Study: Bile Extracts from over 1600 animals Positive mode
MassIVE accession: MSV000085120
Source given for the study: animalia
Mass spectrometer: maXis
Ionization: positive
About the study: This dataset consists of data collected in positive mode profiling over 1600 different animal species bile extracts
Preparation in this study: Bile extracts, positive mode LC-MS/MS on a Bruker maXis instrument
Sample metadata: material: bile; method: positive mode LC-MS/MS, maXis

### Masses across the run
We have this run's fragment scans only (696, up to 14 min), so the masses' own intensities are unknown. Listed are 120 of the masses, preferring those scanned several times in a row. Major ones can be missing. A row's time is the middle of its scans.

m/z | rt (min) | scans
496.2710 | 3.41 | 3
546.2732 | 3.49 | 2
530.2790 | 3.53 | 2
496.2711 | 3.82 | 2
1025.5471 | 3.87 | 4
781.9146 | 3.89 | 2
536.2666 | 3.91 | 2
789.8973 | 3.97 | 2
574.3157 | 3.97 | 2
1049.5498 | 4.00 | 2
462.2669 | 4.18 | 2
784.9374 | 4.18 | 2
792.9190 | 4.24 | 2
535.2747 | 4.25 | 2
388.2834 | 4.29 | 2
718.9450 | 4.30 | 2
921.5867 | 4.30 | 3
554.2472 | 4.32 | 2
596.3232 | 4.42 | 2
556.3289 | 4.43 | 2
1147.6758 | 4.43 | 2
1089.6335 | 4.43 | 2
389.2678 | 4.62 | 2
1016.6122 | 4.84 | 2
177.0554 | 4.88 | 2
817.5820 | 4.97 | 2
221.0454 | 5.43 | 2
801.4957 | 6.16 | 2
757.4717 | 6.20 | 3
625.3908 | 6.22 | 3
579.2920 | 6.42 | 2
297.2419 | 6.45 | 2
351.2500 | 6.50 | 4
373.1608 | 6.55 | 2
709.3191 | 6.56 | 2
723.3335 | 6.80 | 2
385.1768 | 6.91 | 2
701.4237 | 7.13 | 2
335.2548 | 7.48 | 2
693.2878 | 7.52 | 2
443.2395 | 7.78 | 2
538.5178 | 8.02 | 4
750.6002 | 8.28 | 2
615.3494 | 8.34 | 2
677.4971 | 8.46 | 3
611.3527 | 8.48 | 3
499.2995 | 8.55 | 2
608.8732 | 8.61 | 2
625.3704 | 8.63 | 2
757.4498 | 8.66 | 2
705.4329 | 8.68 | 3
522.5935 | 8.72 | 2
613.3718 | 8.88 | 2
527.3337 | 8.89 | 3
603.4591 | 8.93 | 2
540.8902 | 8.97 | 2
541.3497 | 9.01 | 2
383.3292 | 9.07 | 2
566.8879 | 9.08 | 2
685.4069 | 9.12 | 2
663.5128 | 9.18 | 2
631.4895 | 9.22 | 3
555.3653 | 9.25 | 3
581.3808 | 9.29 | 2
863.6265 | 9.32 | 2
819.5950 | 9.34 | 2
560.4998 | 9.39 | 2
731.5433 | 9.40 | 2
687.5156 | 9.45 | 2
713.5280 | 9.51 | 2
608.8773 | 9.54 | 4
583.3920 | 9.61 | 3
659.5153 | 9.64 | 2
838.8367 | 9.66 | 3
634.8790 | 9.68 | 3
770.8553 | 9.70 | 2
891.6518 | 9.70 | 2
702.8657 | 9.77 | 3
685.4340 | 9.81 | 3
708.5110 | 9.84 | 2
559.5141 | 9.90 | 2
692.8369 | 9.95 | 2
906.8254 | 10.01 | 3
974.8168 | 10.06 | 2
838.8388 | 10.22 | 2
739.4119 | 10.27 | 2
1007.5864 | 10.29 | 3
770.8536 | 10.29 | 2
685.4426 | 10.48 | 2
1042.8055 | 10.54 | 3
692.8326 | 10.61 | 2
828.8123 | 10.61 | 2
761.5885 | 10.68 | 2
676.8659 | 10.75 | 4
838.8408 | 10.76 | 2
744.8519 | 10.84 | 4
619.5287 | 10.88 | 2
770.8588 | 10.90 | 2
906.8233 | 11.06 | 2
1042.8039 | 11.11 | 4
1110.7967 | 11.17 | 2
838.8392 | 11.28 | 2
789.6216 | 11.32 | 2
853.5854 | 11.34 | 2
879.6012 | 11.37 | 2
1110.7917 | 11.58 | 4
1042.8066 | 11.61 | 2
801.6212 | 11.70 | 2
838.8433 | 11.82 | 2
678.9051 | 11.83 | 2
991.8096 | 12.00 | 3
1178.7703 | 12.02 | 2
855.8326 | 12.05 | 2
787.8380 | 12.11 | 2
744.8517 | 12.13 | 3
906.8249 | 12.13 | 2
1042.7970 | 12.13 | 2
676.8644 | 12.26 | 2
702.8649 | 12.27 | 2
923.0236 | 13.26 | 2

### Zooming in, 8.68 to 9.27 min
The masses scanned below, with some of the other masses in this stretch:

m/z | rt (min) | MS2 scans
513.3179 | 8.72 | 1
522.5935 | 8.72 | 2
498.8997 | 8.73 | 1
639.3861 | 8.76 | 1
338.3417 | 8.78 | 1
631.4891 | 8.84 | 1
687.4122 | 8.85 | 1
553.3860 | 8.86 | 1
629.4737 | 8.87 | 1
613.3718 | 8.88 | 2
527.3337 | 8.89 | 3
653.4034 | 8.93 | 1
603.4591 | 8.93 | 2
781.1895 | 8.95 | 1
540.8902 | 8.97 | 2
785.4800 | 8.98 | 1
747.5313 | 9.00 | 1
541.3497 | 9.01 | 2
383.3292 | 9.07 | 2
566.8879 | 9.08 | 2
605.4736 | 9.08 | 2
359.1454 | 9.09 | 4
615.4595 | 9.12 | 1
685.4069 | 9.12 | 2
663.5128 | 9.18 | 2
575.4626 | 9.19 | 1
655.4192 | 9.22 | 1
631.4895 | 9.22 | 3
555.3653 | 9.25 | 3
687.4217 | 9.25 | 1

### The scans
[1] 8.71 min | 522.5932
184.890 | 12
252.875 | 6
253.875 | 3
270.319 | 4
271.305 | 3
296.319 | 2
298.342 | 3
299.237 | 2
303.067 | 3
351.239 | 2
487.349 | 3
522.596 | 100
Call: Tentative composition C36H76N+. This scan alone may not settle the call.

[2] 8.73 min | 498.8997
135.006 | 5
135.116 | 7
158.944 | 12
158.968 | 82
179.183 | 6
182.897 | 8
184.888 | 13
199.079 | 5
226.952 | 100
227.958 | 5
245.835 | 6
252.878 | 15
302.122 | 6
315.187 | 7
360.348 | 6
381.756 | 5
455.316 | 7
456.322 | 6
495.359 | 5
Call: Reads as salt cluster ion. This scan alone may not settle the call. (p = 0.78)

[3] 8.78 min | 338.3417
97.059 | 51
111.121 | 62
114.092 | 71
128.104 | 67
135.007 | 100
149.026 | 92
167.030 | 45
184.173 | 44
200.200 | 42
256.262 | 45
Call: Tentative composition C22H44NO+. This scan alone may not settle the call. Some main peaks are unassigned, so the spectrum may be mixed.

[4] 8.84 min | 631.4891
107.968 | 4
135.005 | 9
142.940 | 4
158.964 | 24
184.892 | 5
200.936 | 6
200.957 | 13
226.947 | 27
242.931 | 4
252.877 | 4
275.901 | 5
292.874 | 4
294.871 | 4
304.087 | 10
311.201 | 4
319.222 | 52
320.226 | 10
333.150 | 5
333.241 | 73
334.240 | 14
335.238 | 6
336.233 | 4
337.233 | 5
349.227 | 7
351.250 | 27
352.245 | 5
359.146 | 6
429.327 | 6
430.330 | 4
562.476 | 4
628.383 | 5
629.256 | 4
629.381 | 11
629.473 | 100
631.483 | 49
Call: Ion formula C37H68NaO6+; adduct and structure open. This scan alone may not settle the call.

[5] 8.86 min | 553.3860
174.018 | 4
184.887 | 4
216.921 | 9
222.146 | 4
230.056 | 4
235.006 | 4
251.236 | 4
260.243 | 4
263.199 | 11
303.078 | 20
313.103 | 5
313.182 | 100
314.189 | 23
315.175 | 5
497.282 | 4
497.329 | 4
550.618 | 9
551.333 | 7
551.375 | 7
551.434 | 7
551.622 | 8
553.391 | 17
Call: Tentative composition C30H58NaO5S+. (p = 0.71).
Fragment ions:
  263.199 C15H28NaO2+
  313.182 C15H30NaO3S+
  553.391 C30H58NaO5S+ (precursor)
Candidates for C30H58O5S [M+Na]+, with the chance of each:
  Didodecyl 3,3'-sulphinylbispropionate, CCCCCCCCCCCCOC(=O)CC[S+]([O-])CCC(=O)OCCCCCCCCCCCC 37%
  none of these 63%

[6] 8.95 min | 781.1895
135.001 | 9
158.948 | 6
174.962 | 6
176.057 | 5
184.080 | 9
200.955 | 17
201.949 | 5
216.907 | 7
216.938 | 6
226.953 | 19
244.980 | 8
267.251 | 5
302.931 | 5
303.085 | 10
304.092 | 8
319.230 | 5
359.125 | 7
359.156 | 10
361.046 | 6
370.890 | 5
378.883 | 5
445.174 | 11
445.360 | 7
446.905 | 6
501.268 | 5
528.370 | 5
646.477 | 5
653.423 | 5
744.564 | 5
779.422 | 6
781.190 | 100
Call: Reads as siloxane background ion. This scan alone may not settle the call. (p = 0.93)

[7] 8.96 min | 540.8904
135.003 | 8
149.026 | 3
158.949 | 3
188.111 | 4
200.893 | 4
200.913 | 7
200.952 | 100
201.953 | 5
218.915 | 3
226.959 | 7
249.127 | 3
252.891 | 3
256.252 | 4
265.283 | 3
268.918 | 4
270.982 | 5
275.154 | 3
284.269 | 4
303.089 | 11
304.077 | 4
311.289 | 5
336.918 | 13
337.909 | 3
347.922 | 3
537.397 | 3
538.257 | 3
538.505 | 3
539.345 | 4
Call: Reads as inorganic or metal-containing ion. This scan alone may not settle the call. (p = 0.78)

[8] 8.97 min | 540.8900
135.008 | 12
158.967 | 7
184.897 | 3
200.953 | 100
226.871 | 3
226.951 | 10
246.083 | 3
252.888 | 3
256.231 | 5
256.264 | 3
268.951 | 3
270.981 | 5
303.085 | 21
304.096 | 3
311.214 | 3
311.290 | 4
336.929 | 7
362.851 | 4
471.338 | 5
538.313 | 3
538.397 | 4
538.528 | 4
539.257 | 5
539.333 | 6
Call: Reads as inorganic or metal-containing ion. (p = 0.80)

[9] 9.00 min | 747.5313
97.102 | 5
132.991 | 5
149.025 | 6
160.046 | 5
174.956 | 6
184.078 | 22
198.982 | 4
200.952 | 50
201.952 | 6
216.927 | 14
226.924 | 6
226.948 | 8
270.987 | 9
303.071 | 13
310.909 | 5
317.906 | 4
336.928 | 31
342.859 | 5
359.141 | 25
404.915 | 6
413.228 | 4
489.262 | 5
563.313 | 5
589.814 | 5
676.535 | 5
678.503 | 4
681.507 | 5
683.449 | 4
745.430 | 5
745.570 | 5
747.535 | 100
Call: Tentative composition C42H77NaO7P+. Another ion of the same compound would help confirm this.

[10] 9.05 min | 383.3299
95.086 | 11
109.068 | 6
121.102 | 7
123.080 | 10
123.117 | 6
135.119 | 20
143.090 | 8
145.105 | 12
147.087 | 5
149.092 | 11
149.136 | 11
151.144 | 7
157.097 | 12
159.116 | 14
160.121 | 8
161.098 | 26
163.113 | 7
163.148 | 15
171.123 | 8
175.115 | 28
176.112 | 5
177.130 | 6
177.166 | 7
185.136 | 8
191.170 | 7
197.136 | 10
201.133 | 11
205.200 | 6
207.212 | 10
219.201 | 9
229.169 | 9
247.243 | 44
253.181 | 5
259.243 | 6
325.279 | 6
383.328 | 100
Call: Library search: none. No formula scored well. By mass alone: 149.092 C5H13N2O3+, 135.119 C10H15+, 121.102 C9H13+, 95.086 C7H11+.

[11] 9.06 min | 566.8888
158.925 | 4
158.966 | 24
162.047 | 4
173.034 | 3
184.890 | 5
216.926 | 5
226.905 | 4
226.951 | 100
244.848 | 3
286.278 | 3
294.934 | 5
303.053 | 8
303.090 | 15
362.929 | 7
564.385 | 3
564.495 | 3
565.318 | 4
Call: Reads as salt cluster ion. (p = 0.80)

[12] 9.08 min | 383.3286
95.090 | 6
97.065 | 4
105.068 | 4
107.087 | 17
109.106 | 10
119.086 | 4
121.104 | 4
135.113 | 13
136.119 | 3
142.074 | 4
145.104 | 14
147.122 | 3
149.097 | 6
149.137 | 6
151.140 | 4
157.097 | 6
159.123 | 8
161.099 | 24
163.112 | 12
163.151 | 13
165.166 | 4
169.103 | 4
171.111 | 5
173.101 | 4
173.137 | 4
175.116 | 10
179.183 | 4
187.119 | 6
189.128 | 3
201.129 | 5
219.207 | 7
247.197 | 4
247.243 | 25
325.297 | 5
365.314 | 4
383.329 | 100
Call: Tentative composition C27H43O+.

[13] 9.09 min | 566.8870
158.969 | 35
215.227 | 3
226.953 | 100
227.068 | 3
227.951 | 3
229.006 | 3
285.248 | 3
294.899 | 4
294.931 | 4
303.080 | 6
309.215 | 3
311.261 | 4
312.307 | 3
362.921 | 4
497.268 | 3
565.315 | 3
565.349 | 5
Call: Reads as salt cluster ion. (p = 0.80)

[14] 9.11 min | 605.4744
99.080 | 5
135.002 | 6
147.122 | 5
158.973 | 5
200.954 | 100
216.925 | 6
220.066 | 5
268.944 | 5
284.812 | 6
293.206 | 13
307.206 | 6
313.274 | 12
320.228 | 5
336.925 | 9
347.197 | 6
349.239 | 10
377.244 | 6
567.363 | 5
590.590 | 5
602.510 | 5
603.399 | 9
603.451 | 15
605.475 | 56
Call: Tentative composition C37H65O6+. This scan alone may not settle the call. Some main peaks are unassigned, so the spectrum may be mixed.

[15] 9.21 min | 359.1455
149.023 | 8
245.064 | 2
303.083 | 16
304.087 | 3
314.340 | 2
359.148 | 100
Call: Tentative composition C18H24NaO6+. (p = 0.78).
Fragment ions:
  303.083 C14H16NaO6+
  359.148 C18H24NaO6+ (precursor)

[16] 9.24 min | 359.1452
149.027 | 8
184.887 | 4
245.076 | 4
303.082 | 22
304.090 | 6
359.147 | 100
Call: Tentative composition C18H24NaO6+. This scan alone may not settle the call.

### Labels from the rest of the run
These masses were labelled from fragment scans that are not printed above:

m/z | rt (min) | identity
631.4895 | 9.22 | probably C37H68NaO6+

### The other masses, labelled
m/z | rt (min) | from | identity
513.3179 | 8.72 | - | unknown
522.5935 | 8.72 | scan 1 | tentatively C36H76N+
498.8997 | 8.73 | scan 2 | probably a salt cluster ion
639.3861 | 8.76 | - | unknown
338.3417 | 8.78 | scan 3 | tentatively C22H44NO+ (the spectrum may be mixed)
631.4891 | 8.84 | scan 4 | probably C37H68NaO6+
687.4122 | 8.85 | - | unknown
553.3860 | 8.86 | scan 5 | tentatively C30H58NaO5S+
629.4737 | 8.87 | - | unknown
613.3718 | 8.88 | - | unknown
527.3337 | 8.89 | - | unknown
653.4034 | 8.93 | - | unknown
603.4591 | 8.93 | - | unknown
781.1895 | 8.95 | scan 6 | probably a siloxane background ion
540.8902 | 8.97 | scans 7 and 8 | probably an inorganic or metal-containing ion
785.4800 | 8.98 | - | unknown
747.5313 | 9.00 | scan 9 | tentatively C42H77NaO7P+
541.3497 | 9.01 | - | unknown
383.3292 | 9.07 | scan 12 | tentatively C27H43O+
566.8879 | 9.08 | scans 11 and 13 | probably a salt cluster ion
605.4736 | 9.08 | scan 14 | tentatively C37H65O6+ (the spectrum may be mixed)
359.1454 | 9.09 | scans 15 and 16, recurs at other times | tentatively C18H24NaO6+ (perhaps background, or a peak's tail)
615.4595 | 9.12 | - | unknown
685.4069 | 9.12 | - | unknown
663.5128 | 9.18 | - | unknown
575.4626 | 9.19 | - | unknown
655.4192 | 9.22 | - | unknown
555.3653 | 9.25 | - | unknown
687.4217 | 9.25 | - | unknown